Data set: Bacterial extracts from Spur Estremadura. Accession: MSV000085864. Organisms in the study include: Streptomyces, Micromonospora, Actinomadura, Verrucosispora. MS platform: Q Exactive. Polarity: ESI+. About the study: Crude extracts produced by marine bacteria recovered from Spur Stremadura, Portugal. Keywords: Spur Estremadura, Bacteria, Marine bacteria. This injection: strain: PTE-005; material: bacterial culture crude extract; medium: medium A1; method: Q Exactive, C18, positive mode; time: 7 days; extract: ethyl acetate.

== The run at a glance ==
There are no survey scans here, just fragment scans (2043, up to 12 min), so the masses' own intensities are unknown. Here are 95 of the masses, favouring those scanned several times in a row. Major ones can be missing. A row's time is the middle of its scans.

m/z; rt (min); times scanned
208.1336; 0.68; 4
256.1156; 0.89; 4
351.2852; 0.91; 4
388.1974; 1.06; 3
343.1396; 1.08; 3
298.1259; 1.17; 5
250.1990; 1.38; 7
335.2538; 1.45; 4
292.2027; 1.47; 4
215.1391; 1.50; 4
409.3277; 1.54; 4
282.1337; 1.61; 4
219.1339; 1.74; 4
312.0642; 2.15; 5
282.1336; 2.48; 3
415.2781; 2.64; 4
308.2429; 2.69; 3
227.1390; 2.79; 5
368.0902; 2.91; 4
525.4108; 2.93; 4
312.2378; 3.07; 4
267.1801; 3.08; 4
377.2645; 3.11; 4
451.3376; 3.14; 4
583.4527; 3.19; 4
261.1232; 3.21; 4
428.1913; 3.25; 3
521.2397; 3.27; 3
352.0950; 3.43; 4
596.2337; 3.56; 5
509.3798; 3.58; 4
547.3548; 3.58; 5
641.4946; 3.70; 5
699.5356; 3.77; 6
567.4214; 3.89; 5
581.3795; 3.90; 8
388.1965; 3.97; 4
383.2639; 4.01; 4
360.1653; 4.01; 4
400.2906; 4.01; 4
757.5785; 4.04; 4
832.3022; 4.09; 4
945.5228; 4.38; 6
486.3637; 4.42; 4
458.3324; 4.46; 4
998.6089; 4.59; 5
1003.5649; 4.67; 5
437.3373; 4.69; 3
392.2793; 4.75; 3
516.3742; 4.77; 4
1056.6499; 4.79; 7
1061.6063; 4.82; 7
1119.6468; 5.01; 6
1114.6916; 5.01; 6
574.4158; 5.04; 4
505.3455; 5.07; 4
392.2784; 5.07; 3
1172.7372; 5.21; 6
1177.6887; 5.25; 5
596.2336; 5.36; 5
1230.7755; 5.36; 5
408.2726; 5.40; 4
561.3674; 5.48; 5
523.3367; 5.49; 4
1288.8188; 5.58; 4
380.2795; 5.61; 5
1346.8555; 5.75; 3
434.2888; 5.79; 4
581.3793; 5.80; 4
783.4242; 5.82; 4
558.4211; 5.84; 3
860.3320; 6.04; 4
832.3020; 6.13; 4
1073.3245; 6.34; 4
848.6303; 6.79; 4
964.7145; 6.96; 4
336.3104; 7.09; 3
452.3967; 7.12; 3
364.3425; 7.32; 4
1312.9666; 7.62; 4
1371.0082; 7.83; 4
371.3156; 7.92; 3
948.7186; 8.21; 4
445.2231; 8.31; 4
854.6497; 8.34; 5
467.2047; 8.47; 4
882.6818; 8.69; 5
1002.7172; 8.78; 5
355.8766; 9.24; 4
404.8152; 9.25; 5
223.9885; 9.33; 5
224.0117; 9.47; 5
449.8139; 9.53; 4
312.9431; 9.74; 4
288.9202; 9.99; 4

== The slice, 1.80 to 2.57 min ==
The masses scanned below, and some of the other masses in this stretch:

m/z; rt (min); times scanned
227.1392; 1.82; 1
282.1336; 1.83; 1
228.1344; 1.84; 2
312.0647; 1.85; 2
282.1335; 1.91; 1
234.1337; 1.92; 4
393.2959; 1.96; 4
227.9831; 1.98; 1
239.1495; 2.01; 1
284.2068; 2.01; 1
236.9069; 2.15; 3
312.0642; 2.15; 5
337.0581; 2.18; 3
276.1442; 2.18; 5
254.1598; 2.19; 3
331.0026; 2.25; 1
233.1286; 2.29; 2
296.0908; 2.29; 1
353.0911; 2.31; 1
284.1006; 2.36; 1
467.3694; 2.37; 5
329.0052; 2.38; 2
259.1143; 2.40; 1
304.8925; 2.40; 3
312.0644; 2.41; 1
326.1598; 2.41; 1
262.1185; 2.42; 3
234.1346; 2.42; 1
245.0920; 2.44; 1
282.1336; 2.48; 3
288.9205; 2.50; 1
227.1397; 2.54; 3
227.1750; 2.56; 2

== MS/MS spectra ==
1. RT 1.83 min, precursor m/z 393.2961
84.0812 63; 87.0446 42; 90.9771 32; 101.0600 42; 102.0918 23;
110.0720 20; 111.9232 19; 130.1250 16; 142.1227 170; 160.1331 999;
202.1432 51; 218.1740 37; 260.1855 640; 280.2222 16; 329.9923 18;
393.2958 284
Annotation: Tentative formulas, best first: C19H41N2O6+, score 0.67. If C19H41N2O6+: fragment formulas: 260.1855 C13H26NO4+, 202.1432 C10H20NO3+, 160.1331 C8H18NO2+, 142.1227 C8H16NO+, 101.0600 C5H9O2+, 87.0446 C4H7O2+, 84.0812 C5H10N+.

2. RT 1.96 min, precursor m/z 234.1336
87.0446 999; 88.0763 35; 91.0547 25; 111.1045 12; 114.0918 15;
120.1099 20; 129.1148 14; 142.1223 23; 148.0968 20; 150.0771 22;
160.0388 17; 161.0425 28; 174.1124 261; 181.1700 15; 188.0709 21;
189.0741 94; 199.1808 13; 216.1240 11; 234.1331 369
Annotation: [M+H]+ of C10H19NO5; best candidate, uncertain: 2-[2-acetyloxyethyl(2-hydroxyethyl)amino]ethyl acetate, CC(=O)OCCN(CCO)CCOC(C)=O.
Possible structures for C10H19NO5 [M+H]+ (probability):
- 2-[2-acetyloxyethyl(2-hydroxyethyl)amino]ethyl acetate, CC(=O)OCCN(CCO)CCOC(C)=O, p=0.63
- not listed, p=0.37
Annotated peaks:
- 87.0446: C4H7O2+
- 174.1124: C8H16NO3+ loss of C2H4O2
- 234.1331: C10H20NO5+ (precursor)

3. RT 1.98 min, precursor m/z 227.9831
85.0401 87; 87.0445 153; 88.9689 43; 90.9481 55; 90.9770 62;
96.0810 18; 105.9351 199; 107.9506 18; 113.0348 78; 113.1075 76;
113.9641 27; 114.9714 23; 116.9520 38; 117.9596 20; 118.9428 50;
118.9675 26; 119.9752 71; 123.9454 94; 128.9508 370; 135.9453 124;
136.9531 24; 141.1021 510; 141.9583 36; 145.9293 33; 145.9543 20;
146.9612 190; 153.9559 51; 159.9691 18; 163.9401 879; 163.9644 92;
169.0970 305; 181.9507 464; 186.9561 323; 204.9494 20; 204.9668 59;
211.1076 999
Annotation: Likely inorganic or metal-containing ion.

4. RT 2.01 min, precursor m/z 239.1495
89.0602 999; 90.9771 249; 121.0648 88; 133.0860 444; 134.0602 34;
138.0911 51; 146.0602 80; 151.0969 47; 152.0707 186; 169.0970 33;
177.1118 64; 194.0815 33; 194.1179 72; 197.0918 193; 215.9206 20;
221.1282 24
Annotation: Best ion formula, uncertain: C10H23O6+. May be an in-source fragment.
Annotated peaks:
- 89.0602: C4H9O2+
- 121.0648: C8H9O+
- 133.0860: C6H13O3+
- 151.0969: C6H15O4+ loss of C4H8O2
- 177.1118: C8H17O4+ loss of C2H6O2

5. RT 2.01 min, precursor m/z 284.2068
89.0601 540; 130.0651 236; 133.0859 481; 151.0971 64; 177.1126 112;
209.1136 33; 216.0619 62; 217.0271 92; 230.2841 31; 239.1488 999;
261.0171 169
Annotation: [M+NH4]+ of C12H26O6; best candidate, uncertain: 3,6,9,12,15-Pentaoxaheptadecan-1-ol, CCOCCOCCOCCOCCOCCO.
Possible structures for C12H26O6 [M+NH4]+ (probability):
- 3,6,9,12,15-Pentaoxaheptadecan-1-ol, CCOCCOCCOCCOCCOCCO, p=0.52
- not listed, p=0.48
Annotated peaks:
- 89.0601: C4H9O2+
- 133.0859: C6H13O3+
- 151.0971: C6H15O4+
- 239.1488: C10H23O6+ loss of C2H7N

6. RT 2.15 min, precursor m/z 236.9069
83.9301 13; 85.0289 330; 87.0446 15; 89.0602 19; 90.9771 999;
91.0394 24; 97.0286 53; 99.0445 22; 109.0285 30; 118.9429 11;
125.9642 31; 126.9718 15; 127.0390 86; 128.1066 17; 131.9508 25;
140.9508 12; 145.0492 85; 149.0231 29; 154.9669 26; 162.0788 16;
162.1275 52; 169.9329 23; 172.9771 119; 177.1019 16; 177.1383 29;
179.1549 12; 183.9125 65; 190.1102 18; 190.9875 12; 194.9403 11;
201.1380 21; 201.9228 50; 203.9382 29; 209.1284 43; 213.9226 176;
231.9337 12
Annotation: Likely inorganic or metal-containing ion.

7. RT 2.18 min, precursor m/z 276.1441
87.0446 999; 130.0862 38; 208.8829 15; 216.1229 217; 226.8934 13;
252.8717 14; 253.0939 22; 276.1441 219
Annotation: [M+H]+ of C12H21NO6, probably 2-[bis(2-acetyloxyethyl)amino]ethyl acetate, CC(=O)OCCN(CCOC(C)=O)CCOC(C)=O.
Possible structures for C12H21NO6 [M+H]+ (probability):
- 2-[bis(2-acetyloxyethyl)amino]ethyl acetate, CC(=O)OCCN(CCOC(C)=O)CCOC(C)=O, p=0.76
- not listed, p=0.24
Annotated peaks:
- 87.0446: C4H7O2+ (*CCOC(C)=O)
- 216.1229: C10H18NO4+ (*CCN(CCOC(C)=O)CCOC(C)=O)
- 276.1441: C12H22NO6+ (precursor)

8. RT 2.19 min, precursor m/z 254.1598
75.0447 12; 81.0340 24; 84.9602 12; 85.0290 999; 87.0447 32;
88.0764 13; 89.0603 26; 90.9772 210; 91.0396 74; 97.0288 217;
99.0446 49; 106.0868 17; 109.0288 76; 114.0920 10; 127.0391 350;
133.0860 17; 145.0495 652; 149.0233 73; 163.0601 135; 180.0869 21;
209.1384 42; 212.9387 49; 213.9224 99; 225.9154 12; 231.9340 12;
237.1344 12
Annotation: Ion C10H24NO6+, likely [M+NH4]+ of C10H20O6; structure open.
Possible structures for C10H20O6 [M+NH4]+ (probability):
- Butyl-a-glucopyranoside, CCCCOC1OC(CO)C(O)C(O)C1O, p=0.15
- 2-butan-2-yloxy-6-(hydroxymethyl)oxane-3,4,5-triol, CCC(C)OC1OC(CO)C(O)C(O)C1O, p=0.09
- 2-(hydroxymethyl)-6-(2-methylpropoxy)oxane-3,4,5-triol, CC(C)COC1OC(CO)C(O)C(O)C1O, p=0.07
- n-butyl-beta-d-fructopyranoside, CCCCOC1(CO)OCC(O)C(O)C1O, p=0.03
- not listed, p=0.66
Annotated peaks:
- 85.0290: C4H5O2+
- 91.0396: C3H7O3+
- 97.0288: C5H5O2+
- 99.0446: C5H7O2+
- 109.0288: C6H5O2+
- 127.0391: C6H7O3+
- 209.1384: C9H21O5+ loss of CH3NO

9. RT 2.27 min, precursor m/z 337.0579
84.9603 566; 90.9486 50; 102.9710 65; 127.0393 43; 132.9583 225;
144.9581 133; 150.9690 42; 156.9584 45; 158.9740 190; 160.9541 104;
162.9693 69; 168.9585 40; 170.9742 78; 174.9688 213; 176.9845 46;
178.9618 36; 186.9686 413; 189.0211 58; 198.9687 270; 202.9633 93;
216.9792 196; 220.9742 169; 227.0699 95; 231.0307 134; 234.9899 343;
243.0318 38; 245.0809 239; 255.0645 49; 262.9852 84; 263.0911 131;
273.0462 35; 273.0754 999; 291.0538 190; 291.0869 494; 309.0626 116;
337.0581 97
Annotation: Losses from the precursor: CO to 309.0626, CH2O2 to 291.0538.

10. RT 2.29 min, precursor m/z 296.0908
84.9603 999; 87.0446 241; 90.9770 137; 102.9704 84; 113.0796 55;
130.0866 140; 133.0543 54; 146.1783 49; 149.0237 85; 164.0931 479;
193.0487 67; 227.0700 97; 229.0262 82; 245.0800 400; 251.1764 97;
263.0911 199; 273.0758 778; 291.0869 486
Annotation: Fragments with one fitting formula: 164.0931 C7H10N5+, 130.0866 C6H12NO2+, 87.0446 C4H7O2+.

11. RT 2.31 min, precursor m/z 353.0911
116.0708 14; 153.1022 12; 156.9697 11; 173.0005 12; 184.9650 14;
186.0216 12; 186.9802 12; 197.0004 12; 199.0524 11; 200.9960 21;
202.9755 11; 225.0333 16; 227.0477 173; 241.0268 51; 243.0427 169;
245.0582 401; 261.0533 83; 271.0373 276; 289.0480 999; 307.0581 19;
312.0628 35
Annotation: Reads as iron adduct ion (FeC15H23NO5+).

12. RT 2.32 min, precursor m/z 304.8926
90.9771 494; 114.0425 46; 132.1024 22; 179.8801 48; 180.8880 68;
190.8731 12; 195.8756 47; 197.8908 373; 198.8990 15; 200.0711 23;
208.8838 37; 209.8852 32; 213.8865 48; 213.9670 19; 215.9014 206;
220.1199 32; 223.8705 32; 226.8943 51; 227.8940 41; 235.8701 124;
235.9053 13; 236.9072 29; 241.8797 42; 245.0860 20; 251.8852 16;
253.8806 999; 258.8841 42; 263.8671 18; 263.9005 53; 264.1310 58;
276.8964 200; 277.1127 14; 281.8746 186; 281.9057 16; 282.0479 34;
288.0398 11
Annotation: Likely inorganic or metal-containing ion.

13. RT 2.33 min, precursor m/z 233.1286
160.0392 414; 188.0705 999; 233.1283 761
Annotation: [M+H]+ of C13H16N2O2, probably 2-[3-(dimethylamino)propyl]isoindole-1,3-dione, CN(C)CCCN1C(=O)c2ccccc2C1=O.
Possible structures for C13H16N2O2 [M+H]+ (probability):
- 2-[3-(dimethylamino)propyl]isoindole-1,3-dione, CN(C)CCCN1C(=O)c2ccccc2C1=O, p=0.71
- 2-[3-(ethylamino)propyl]isoindole-1,3-dione, CCNCCCN1C(=O)c2ccccc2C1=O, p=0.03
- not listed, p=0.26
Annotated peaks:
- 160.0392: C9H6NO2+ (*CN1C(=O)c2ccccc2C1=O)
- 188.0705: C11H10NO2+ loss of C2H7N
- 233.1283: C13H17N2O2+ (precursor)

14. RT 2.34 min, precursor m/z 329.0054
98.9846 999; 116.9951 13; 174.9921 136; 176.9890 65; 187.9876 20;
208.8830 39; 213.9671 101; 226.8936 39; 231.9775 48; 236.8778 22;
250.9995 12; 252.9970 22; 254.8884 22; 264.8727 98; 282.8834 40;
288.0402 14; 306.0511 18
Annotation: Likely inorganic or metal-containing ion. A better scan would help confirm this.

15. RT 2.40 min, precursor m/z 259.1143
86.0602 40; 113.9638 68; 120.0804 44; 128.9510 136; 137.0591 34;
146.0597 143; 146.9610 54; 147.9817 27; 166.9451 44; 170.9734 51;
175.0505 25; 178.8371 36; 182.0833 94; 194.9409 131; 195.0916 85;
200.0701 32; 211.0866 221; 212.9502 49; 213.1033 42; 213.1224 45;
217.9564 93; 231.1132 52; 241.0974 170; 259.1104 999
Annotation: Fragments with one fitting formula: 120.0804 C8H10N+.

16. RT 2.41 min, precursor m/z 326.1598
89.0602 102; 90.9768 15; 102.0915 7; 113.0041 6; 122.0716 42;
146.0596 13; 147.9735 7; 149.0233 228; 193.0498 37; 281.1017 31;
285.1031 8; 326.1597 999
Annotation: Best ion formula, uncertain: C16H24NO6+.
Annotated peaks:
- 89.0602: C4H9O2+
- 146.0596: C9H8NO+
- 149.0233: C8H5O3+
- 193.0498: C10H9O4+
- 281.1017: C14H17O6+ loss of C2H7N
- 326.1597: C16H24NO6+ (precursor)

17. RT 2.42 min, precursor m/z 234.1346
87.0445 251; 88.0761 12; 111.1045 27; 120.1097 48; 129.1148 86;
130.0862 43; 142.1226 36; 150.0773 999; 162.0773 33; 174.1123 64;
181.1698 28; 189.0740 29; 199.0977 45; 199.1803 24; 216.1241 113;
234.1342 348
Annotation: Ion C11H16N5O+, likely [M+H]+ of C11H15N5O; structure open. Likely class: Imidazopyrimidines.
Annotated peaks:
- 150.0773: C6H8N5+ loss of C5H8O
- 199.0977: C11H11N4+ loss of H2O + NH3
- 216.1241: C11H14N5+ loss of H2O
- 234.1342: C11H16N5O+ (precursor)

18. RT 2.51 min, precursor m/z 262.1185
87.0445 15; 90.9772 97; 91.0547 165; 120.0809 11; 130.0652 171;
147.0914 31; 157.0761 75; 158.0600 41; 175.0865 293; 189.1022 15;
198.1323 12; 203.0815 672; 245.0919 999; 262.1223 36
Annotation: The ion is C13H16N3O3+.
Annotated peaks:
- 91.0547: C7H7+
- 130.0652: C9H8N+
- 157.0761: C10H9N2+
- 158.0600: C10H8NO+
- 175.0865: C10H11N2O+ loss of C3H5NO2
- 203.0815: C11H11N2O2+ loss of C2H5NO
- 245.0919: C13H13N2O3+ loss of NH3

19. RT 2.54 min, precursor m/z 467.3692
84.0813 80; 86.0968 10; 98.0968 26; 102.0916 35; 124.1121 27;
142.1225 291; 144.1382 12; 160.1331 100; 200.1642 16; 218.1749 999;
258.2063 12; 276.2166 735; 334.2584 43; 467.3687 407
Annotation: Best ion formula, uncertain: C23H51N2O7+.
Annotated peaks:
- 84.0813: C5H10N+
- 142.1225: C8H16NO+
- 160.1331: C8H18NO2+
- 218.1749: C11H24NO3+
- 276.2166: C14H30NO4+
- 334.2584: C17H36NO5+
- 467.3687: C23H51N2O7+ (precursor)

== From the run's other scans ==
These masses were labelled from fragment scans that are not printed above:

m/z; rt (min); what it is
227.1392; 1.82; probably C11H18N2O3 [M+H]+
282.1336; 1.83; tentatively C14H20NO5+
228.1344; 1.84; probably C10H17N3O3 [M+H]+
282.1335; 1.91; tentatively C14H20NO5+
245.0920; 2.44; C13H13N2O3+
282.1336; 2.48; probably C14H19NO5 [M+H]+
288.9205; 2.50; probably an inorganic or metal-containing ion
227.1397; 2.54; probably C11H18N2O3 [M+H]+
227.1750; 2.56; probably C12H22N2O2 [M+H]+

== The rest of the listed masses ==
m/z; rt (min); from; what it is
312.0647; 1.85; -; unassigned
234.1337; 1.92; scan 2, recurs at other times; tentatively 2-[2-acetyloxyethyl(2-hydroxyethyl)amino]ethyl acetate, C10H19NO5 [M+H]+ (perhaps background, or a peak's tail)
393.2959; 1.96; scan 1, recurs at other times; unassigned (perhaps background, or a peak's tail)
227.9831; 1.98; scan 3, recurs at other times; probably an inorganic or metal-containing ion (perhaps background, or a peak's tail)
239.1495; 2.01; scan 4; tentatively C10H23O6+
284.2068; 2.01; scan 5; tentatively 3,6,9,12,15-Pentaoxaheptadecan-1-ol, C12H26O6 [M+NH4]+, usually a lab contaminant
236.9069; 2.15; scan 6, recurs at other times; probably an inorganic or metal-containing ion (perhaps background, or a peak's tail)
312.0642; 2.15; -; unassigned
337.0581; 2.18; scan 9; unassigned
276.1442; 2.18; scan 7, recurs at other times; likely 2-[bis(2-acetyloxyethyl)amino]ethyl acetate, C12H21NO6 [M+H]+, usually a lab contaminant (perhaps background, or a peak's tail)
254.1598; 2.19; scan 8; probably C10H20O6 [M+NH4]+
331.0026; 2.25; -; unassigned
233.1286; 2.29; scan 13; likely 2-[3-(dimethylamino)propyl]isoindole-1,3-dione, C13H16N2O2 [M+H]+
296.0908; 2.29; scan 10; unassigned
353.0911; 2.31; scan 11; probably an iron adduct ion
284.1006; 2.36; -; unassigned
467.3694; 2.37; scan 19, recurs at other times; tentatively C23H51N2O7+ (perhaps background, or a peak's tail)
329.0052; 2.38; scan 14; probably an inorganic or metal-containing ion
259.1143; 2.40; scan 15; unassigned
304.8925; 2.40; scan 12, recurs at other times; probably an inorganic or metal-containing ion (perhaps background, or a peak's tail)
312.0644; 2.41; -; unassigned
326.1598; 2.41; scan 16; tentatively C16H24NO6+
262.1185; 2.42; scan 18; C13H16N3O3+
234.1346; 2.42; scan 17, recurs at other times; probably C11H15N5O [M+H]+ (perhaps background, or a peak's tail)